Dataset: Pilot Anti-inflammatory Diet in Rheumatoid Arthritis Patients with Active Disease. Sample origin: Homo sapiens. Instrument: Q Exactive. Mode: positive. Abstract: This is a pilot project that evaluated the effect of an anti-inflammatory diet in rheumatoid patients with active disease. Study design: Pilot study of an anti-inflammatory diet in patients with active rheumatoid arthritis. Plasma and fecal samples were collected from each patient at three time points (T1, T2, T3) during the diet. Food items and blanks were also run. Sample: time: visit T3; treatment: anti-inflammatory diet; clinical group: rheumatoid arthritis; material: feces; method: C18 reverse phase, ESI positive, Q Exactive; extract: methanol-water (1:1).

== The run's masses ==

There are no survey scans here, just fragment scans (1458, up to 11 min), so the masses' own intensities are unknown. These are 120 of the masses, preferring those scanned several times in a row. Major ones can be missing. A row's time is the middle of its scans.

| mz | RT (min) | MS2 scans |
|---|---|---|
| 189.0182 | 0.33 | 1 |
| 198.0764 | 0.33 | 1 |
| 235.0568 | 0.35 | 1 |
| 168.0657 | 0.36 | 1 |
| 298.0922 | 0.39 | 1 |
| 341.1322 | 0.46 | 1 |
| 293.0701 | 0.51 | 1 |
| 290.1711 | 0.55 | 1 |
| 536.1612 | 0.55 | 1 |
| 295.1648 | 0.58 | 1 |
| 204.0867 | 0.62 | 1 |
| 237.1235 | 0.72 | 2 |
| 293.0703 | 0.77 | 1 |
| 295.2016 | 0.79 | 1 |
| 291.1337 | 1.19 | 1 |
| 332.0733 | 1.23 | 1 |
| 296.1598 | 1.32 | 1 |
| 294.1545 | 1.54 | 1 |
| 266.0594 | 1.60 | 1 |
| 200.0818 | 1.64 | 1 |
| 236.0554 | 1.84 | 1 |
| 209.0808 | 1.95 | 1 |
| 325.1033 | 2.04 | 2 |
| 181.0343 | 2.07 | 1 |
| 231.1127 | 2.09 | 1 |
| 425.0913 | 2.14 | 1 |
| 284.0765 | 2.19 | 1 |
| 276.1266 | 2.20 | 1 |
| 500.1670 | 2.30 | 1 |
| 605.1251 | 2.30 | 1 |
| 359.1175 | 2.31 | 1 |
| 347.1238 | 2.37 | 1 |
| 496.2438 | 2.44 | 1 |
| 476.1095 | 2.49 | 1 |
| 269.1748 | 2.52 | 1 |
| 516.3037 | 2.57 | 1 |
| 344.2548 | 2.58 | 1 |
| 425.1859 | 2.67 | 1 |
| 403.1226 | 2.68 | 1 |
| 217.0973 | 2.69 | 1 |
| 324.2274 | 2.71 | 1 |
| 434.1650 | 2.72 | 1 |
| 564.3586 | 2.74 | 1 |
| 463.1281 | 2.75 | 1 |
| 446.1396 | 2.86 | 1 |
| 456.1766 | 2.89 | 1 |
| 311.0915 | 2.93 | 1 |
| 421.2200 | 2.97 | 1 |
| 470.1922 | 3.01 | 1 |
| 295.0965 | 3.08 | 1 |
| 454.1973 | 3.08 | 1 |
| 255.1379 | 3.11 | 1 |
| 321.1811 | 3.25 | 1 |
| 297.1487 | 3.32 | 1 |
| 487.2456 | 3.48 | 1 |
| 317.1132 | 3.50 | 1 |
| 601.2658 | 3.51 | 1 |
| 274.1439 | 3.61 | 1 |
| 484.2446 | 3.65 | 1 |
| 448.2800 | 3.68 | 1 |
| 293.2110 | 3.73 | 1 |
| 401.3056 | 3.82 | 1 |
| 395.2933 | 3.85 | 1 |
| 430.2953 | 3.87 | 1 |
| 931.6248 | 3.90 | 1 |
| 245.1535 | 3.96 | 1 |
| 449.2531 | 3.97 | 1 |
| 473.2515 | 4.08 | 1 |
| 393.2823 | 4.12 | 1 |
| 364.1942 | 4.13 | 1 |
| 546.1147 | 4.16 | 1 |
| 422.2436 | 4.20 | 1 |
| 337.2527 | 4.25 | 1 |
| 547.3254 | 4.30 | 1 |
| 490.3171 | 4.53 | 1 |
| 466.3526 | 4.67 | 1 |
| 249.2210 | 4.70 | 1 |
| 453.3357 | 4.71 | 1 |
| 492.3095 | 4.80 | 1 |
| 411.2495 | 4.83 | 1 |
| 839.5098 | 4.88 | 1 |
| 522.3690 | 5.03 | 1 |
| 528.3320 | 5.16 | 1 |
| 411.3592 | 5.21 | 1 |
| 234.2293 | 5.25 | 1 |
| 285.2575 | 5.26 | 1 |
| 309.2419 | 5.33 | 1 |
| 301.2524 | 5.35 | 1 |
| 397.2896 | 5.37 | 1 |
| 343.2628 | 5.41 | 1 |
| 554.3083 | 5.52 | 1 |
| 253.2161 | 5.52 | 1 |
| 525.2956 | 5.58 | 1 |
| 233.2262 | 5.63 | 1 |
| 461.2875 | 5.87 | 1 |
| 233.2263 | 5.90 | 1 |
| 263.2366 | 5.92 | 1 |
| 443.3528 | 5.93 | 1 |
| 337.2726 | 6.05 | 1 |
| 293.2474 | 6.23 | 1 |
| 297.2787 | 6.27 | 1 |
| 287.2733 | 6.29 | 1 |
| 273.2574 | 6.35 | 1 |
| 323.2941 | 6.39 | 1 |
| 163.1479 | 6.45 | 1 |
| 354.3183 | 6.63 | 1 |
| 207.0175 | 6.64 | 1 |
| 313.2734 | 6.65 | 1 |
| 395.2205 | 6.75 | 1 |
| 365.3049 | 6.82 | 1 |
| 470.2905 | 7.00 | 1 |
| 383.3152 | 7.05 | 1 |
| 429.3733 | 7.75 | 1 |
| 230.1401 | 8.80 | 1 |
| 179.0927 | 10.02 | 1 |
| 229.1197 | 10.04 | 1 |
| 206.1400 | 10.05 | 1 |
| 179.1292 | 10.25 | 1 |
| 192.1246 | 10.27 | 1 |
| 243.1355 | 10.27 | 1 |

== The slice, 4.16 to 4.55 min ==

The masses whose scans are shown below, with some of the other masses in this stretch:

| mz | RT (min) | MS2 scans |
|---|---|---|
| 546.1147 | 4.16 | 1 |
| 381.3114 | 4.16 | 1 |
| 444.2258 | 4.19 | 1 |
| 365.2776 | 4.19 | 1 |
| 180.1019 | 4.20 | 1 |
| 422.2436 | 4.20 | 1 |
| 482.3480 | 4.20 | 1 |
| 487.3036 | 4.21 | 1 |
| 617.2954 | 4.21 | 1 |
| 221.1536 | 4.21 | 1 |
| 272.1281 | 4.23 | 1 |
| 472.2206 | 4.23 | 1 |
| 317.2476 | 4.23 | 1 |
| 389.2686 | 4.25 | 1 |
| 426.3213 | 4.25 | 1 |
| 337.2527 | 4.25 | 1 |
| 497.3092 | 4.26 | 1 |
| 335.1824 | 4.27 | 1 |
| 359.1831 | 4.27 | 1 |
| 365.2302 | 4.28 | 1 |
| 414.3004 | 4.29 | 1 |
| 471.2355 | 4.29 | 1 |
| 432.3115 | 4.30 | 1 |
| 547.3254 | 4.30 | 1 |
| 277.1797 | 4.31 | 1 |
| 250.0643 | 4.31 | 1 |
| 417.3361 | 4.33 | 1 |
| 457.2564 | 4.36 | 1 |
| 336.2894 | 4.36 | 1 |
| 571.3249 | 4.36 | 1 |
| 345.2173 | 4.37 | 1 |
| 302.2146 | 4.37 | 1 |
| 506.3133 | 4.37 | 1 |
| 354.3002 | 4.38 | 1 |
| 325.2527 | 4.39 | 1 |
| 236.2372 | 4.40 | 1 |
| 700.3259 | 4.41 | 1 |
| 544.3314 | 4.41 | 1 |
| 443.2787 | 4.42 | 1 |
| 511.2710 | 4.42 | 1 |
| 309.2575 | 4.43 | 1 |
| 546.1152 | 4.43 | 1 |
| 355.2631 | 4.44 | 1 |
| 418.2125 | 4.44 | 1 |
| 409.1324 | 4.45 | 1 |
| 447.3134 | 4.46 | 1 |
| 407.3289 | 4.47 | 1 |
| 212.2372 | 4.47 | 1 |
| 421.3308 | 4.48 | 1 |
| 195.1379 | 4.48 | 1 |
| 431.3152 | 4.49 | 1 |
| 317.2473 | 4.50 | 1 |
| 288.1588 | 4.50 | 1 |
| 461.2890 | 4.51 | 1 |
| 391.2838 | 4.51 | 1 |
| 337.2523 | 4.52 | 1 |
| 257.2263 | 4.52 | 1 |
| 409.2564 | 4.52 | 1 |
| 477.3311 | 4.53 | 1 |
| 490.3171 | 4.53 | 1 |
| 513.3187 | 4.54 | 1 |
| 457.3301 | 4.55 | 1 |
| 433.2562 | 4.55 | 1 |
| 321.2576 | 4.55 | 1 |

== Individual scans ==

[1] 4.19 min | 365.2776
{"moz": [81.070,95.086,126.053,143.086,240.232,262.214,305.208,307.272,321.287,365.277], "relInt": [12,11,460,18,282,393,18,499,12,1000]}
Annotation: Peaks explained: 307.272 C17H36N2NaO+, 262.214 C15H29NNaO+, 240.232 C15H30NO+, 126.053 C4H9NNaO2+. [M+Na]+ of C19H38N2O3: Lauramidopropyl betaine, CCCCCCCCCCCC(=O)NCCC[N+](C)(C)CC(=O)[O-], or an isomer much like it. Likely class: Carboxylic acids and derivatives.

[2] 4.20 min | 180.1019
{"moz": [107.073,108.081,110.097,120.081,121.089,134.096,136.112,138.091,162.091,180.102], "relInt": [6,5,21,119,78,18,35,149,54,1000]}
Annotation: Assigned ions: 138.091 C8H12NO+, 120.081 C8H10N+. Ion formula C10H14NO2+; adduct and structure open.

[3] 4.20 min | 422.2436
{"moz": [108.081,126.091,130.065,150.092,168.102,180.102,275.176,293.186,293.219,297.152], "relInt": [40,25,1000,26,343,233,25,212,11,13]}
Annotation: Assigned ions: 168.102 C9H14NO2+, 130.065 C9H8N+. C25H32N3O3+; most likely C25H31N3O3 as [M+H]+. No structure assigned.

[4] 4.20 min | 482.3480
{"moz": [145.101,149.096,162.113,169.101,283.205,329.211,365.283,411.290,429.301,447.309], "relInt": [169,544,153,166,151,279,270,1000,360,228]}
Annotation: C27H48NO6+; most likely C27H44O6 as [M+NH4]+. No structure assigned. A better scan would help confirm this.
Possible structures for C27H44O6 [M+NH4]+ (probability): Ecdysone, CC(C(O)CCC(C)(C)O)C1CCC2(O)C3=CC(=O)C4CC(O)C(O)CC4(C)C3CCC12C, p=12%; Ponasterone A, CC(C)CCC(O)C(C)(O)C1CCC2(O)C3=CC(=O)C4CC(O)C(O)CC4(C)C3CCC12C, p=6%; CC(=CCCC(C)C1CCC2C3C(O)CC4CC(O)CC(O)C4(C)C3CC(O)C12C)C(=O)O, p=3%; none of these, p=79%

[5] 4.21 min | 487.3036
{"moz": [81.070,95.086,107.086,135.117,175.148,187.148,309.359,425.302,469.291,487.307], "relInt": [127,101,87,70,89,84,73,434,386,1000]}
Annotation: Comes out with scan 4, and together they fit one molecule, C27H44O6, as [M+NH4]+ there and [M+Na]+ here. Without that clue: By mass alone: 135.117 C10H15+, 107.086 C8H11+, 95.086 C7H11+, 81.070 C6H9+. Candidate ion formulas, none certain: C27H44NaO6+ 0.16. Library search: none.

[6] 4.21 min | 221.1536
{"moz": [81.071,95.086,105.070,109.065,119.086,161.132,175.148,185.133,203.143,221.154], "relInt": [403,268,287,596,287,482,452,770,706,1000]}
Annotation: Assigned ions: 203.143 C14H19O+, 185.133 C14H17+, 175.148 C13H19+, 161.132 C12H17+, 109.065 C7H9O+, 81.071 C6H9+. Ion formula C14H21O2+; adduct and structure open.

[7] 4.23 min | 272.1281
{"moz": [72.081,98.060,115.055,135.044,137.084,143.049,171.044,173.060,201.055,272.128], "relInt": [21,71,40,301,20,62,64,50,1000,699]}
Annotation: Assigned product ions: 201.055 C12H9O3+, 135.044 C8H7O2+. Ion formula C16H18NO3+; adduct and structure open. Likely class: Benzodioxoles.

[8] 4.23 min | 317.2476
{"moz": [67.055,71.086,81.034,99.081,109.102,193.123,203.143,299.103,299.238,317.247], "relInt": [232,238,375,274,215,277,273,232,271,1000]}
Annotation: Assigned ions: 203.143 C14H19O+, 193.123 C12H17O2+, 99.081 C6H11O+, 81.034 C5H5O+. Ion formula C21H33O2+; adduct and structure open.

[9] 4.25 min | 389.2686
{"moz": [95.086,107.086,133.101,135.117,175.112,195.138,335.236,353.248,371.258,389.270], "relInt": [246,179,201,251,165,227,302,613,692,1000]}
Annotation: Assigned product ions: 371.258 C24H35O3+, 353.248 C24H33O2+, 135.117 C10H15+. Ion formula C24H37O4+; adduct and structure open. Likely class: Steroids and steroid derivatives.

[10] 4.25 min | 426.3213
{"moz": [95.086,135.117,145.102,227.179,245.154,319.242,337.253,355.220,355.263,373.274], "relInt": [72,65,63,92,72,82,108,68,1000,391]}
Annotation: Fragments: 373.274 C24H37O3+, 355.263 C24H35O2+. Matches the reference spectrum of cholic acid. Formula C24H40O5, ion [M+NH4]+, structure CC(CCC(=O)O)C1CCC2C3C(O)CC4CC(O)CCC4(C)C3CC(O)C12C.

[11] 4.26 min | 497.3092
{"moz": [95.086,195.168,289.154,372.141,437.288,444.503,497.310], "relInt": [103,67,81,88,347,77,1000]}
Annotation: Precursor loses C2H4O2 to 437.288. By mass alone: 95.086 C7H11+. No formula scored well. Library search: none.

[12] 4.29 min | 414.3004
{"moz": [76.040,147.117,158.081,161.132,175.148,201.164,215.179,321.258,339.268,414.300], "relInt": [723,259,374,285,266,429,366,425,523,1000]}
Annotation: Peaks explained: 339.268 C24H35O+, 201.164 C15H21+, 76.040 C2H6NO2+. Ion formula C26H40NO3+; adduct and structure open. Likely class: Steroids and steroid derivatives.

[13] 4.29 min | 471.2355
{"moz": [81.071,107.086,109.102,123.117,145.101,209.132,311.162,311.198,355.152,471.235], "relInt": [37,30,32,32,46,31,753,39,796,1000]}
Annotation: Assigned ions: 355.152 C19H24NaO5+, 311.198 C19H28NaO2+, 311.162 C18H24NaO3+, 145.101 C11H13+. C25H36NaO7+; most likely C25H36O7 as [M+Na]+. No structure assigned.
Possible structures for C25H36O7 [M+Na]+ (probability): CCC(C)(C)C(=O)OC1CC(C(=O)O)C=C2C=CC(C)C(CCC3CC(O)CC(=O)O3)C21, p=41%; CCC(C)(C)C(=O)OC1(C(=O)O)CC=CC2=CCC(C)C(CCC3CC(O)CC(=O)O3)C21, p=9%; CCC(C)(C)C(=O)OC1CC(CO)C=C2C=CC(C)C(CCC3CC(O)C(=O)C(=O)O3)C21, p=7%; CCC(C)(C)C(=O)OC1CC(C(=O)O)C=C2C=CC(C)C(CCC3C(=O)OCCC3O)C21, p=3%; none of these, p=40%

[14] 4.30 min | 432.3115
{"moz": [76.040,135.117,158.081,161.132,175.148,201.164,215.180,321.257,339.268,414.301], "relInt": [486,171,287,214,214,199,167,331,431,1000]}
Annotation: Fragment formulas: 414.301 C26H40NO3+, 339.268 C24H35O+, 76.040 C2H6NO2+. Neutral formula C26H43NO5 ([M+H-H2O]+); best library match Glycoursodeoxycholic acid, SMILES CC(CCC(=O)NCC(=O)O)C1CCC2C3C(O)CC4CC(O)CCC4(C)C3CCC12C.

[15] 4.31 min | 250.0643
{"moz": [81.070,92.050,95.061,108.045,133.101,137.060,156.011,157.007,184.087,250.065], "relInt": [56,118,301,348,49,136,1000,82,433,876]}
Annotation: Fragment formulas: 184.087 C11H10N3+, 156.011 C6H6NO2S+. C11H11N3O2S, seen as [M+H]+. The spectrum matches Sulfapyridine, Nc1ccc(S(=O)(=O)Nc2ccccn2)cc1 (MSI level 2).

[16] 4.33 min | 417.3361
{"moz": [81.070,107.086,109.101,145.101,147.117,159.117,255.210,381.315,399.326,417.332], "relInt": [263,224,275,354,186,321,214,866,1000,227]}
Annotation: Assigned ions: 399.326 C27H43O2+, 381.315 C27H41O+. Ion formula C27H45O3+; adduct and structure open.

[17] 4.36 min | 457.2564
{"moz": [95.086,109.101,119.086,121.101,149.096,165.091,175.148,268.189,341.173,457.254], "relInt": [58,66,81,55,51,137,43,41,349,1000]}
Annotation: By mass alone: 121.101 C9H13+, 119.086 C9H11+, 109.101 C8H13+, 95.086 C7H11+. No formula scored well. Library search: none.

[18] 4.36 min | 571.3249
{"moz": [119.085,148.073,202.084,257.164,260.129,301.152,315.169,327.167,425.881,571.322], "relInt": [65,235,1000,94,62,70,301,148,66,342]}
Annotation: By mass alone: 119.085 C9H11+. No formula scored well. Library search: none.

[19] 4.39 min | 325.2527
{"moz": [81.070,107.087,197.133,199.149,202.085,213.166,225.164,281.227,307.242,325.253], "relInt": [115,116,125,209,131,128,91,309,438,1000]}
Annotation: Peaks explained: 307.242 C23H31+, 281.227 C21H29+, 199.149 C15H19+, 197.133 C15H17+, 107.087 C8H11+, 81.070 C6H9+. Ion formula C23H33O+; adduct and structure open.

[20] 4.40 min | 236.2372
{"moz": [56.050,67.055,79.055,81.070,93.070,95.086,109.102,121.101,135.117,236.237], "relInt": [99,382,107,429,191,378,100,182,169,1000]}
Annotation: Assigned product ions: 135.117 C10H15+, 121.101 C9H13+, 95.086 C7H11+, 93.070 C7H9+, 81.070 C6H9+, 67.055 C5H7+. Ion formula C16H30N+; adduct and structure open.

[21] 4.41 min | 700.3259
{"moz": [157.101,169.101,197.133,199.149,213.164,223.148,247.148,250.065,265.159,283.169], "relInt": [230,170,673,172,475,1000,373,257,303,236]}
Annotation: By mass alone: 169.101 C13H13+, 157.101 C12H13+. Candidate ion formulas, none certain: C44H46NO7+ 0.32. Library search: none.

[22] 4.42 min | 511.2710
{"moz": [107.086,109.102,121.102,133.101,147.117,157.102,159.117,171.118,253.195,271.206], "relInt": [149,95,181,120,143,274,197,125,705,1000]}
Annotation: By mass alone: 159.117 C12H15+, 157.102 C12H13+, 147.117 C11H15+, 121.102 C9H13+, 107.086 C8H11+. No formula scored well. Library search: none.

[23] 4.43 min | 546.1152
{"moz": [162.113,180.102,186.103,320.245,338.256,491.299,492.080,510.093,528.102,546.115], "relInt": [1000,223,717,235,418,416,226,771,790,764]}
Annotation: By mass alone: 162.113 C7H16NO3+. No formula scored well. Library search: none.

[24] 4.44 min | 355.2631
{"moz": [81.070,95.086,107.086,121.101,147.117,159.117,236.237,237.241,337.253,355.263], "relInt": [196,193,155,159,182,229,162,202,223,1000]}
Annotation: Ion formula C24H35O2+; adduct and structure open. Likely class: Steroids and steroid derivatives.

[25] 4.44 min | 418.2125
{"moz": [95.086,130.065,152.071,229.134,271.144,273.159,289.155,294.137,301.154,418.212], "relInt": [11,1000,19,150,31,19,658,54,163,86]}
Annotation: Peaks explained: 301.154 C17H21N2O3+, 289.155 C16H21N2O3+, 130.065 C9H8N+. C25H28N3O3+; most likely C25H27N3O3 as [M+H]+. No structure assigned.

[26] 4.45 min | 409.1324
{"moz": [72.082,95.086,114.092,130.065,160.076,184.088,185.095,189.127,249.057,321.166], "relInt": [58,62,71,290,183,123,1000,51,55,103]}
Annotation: Candidate ion formulas, none certain: C21H21N4O3S+ 0.51. Assuming C21H21N4O3S+: assigned product ions: 184.088 C11H10N3+, 160.076 C10H10NO+, 130.065 C9H8N+, 114.092 C6H12NO+. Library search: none.

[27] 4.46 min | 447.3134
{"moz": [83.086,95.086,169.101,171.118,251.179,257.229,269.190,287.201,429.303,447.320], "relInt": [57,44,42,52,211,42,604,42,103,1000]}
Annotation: Precursor loses H2O to 429.303. By mass alone: 171.118 C13H15+, 169.101 C13H13+, 95.086 C7H11+. Candidate ion formulas, none certain: C27H44ClN2O+ 0.28; C26H44N2O2P+ 0.28. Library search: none.

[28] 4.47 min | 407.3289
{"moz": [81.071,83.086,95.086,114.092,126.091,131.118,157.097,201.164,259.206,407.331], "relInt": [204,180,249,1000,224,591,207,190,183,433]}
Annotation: Assigned ions: 131.118 C6H15N2O+, 126.091 C7H12NO+, 114.092 C6H12NO+, 95.086 C7H11+. Ion formula C24H43N2O3+; adduct and structure open.

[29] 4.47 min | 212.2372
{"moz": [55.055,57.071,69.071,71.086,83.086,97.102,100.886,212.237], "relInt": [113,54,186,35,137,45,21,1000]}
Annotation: Peaks explained: 83.086 C6H11+, 69.071 C5H9+. Ion formula C14H30N+; adduct and structure open.

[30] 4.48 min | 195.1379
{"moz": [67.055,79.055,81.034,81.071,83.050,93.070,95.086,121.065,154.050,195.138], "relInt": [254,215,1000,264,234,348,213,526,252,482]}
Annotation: Fragment formulas: 121.065 C8H9O+, 93.070 C7H9+, 81.071 C6H9+, 81.034 C5H5O+. Ion formula C12H19O2+; adduct and structure open.

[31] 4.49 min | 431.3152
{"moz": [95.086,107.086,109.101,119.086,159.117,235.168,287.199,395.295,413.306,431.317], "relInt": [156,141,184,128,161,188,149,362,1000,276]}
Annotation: Fragments: 413.306 C27H41O3+, 395.295 C27H39O2+, 159.117 C12H15+, 109.101 C8H13+, 107.086 C8H11+, 95.086 C7H11+. Ion formula C27H43O4+; adduct and structure open. Likely class: Steroids and steroid derivatives.

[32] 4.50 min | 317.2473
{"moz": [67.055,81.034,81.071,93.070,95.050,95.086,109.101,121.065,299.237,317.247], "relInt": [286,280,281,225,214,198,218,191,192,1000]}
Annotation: Fragment formulas: 81.071 C6H9+, 67.055 C5H7+. Ion formula C21H33O2+; adduct and structure open.

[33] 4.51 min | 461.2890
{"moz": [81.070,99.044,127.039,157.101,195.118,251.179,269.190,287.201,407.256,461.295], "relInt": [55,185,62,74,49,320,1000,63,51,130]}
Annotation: Assigned ions: 269.190 C19H25O+, 251.179 C19H23+, 157.101 C12H13+, 99.044 C5H7O2+. C27H41O6+; most likely C27H40O6 as [M+H]+. No structure assigned.

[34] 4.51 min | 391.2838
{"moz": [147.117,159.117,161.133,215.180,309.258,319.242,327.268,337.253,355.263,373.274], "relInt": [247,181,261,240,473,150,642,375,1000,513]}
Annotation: Assigned product ions: 373.274 C24H37O3+, 355.263 C24H35O2+, 327.268 C23H35O+. Putatively 12-Ketolithocholic acid (C24H38O4, [M+H]+): CC(CCC(=O)O)C1CCC2C3CCC4CC(O)CCC4(C)C3CC(=O)C12C

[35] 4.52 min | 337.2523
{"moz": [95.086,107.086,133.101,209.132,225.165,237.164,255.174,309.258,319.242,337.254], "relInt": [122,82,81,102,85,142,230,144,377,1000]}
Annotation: Fragments: 319.242 C24H31+, 309.258 C23H33+, 255.174 C18H23O+, 237.164 C18H21+, 209.132 C16H17+, 95.086 C7H11+. Ion formula C24H33O+; adduct and structure open.

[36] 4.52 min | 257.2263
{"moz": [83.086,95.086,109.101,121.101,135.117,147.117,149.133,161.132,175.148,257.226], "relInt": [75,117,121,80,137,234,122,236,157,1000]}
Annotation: Fragment formulas: 175.148 C13H19+, 161.132 C12H17+, 149.133 C11H17+, 147.117 C11H15+, 135.117 C10H15+, 109.101 C8H13+. Ion formula C19H29+; adduct and structure open.
Possible structures (probability): Androstane-3,17-diol, CC12CCC3C(CCC4CC(O)CCC43C)C1CCC2O as [M+H-2H2O]+, p=12%; CC12CCCC1C1CC=C3CC(O)CCC3(C)C1CC2 as [M+H-H2O]+, p=9%; CC12CCCC=C1CCC1C2CCC2(C)C(O)CCC12 as [M+H-H2O]+, p=9%; none of these, p=70%

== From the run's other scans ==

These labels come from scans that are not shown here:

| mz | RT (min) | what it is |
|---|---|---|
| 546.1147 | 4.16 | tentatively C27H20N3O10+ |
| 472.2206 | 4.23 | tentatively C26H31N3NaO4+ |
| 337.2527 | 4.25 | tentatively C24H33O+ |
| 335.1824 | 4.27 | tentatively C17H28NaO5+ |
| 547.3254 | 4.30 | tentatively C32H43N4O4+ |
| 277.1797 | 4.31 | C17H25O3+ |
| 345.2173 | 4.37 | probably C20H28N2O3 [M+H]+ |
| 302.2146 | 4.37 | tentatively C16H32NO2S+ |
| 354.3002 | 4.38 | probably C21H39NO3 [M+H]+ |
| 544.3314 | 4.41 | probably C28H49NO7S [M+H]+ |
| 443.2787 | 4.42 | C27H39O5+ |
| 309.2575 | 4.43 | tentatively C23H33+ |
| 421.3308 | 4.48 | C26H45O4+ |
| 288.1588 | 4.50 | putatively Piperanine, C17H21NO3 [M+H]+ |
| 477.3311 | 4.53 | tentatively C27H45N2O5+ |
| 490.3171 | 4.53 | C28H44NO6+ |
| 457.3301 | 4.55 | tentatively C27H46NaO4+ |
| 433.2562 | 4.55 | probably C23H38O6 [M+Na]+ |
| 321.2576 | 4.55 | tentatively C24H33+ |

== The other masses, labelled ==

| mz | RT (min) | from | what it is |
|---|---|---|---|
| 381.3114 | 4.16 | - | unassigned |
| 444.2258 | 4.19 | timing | probably [M+Na]+ of the molecule that gives 422.2436 (C25H31N3O3) |
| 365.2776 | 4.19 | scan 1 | Lauramidopropyl betaine or an isomer, C19H38N2O3 [M+Na]+, usually a lab contaminant |
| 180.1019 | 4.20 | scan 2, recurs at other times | C10H14NO2+ (perhaps background, or a peak's tail) |
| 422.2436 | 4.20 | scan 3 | probably C25H31N3O3 [M+H]+ |
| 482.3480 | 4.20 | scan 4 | probably C27H44O6 [M+NH4]+ |
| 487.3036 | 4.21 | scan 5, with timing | probably [M+Na]+ of the molecule that gives 482.3480 (C27H44O6) |
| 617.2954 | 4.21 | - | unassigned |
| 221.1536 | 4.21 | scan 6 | C14H21O2+ |
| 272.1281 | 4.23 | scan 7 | C16H18NO3+ |
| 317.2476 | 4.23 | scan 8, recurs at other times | C21H33O2+ (perhaps background, or a peak's tail) |
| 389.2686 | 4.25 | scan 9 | C24H37O4+ |
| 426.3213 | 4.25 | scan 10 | putatively cholic acid, C24H40O5 [M+NH4]+ |
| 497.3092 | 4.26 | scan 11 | unassigned |
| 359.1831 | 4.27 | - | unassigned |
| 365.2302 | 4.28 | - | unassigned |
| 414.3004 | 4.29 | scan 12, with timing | probably [M+H-2H2O]+ of the molecule that gives 432.3115 (putatively Glycoursodeoxycholic acid) |
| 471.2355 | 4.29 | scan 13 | probably C25H36O7 [M+Na]+ |
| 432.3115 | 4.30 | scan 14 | putatively Glycoursodeoxycholic acid, C26H43NO5 [M+H-H2O]+ |
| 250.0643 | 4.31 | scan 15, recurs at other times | putatively Sulfapyridine, C11H11N3O2S [M+H]+, often an added standard (perhaps background, or a peak's tail) |
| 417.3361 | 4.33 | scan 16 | C27H45O3+ |
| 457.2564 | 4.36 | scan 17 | unassigned |
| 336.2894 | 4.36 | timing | probably [M+H-H2O]+ of the molecule that gives 354.3002 (C21H39NO3) |
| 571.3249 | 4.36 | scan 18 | unassigned |
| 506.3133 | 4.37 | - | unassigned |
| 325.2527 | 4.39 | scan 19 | C23H33O+ |
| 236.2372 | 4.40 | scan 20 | C16H30N+ |
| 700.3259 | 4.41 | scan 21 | unassigned |
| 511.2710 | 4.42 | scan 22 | unassigned |
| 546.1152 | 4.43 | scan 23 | unassigned |
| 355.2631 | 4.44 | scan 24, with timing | probably [M+H-2H2O]+ of the molecule that gives 391.2838 (putatively 12-Ketolithocholic acid) |
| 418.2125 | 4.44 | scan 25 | probably C25H27N3O3 [M+H]+ |
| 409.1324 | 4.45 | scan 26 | unassigned |
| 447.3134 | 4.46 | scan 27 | unassigned |
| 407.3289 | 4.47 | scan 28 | C24H43N2O3+ |
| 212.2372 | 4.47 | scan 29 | C14H30N+ |
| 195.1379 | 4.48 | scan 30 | C12H19O2+ |
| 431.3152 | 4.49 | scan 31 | C27H43O4+ |
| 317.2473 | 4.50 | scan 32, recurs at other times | C21H33O2+ (perhaps background, or a peak's tail) |
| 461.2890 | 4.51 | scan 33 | probably C27H40O6 [M+H]+ |
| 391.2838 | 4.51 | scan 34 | putatively 12-Ketolithocholic acid, C24H38O4 [M+H]+ |
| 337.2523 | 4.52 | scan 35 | C24H33O+ |
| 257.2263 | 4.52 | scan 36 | C19H29+ |
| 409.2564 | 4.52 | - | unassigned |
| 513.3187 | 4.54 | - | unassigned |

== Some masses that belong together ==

- At 4.20 min, 2 masses probably come from one molecule, C25H31N3O3: 422.2436 [M+H]+ and 444.2258 [M+Na]+.
- At 4.20 min, 2 masses probably come from one molecule, C27H44O6: 482.3480 [M+NH4]+ and 487.3036 [M+Na]+.
- At 4.30 min, 2 masses probably come from one molecule, putatively Glycoursodeoxycholic acid (C26H43NO5): 432.3115 [M+H-H2O]+ and 414.3004 [M+H-2H2O]+.
- At 4.38 min, 2 masses probably come from one molecule, C21H39NO3: 354.3002 [M+H]+ and 336.2894 [M+H-H2O]+.
- At 4.51 min, 2 masses probably come from one molecule, putatively 12-Ketolithocholic acid (C24H38O4): 391.2838 [M+H]+ and 355.2631 [M+H-2H2O]+.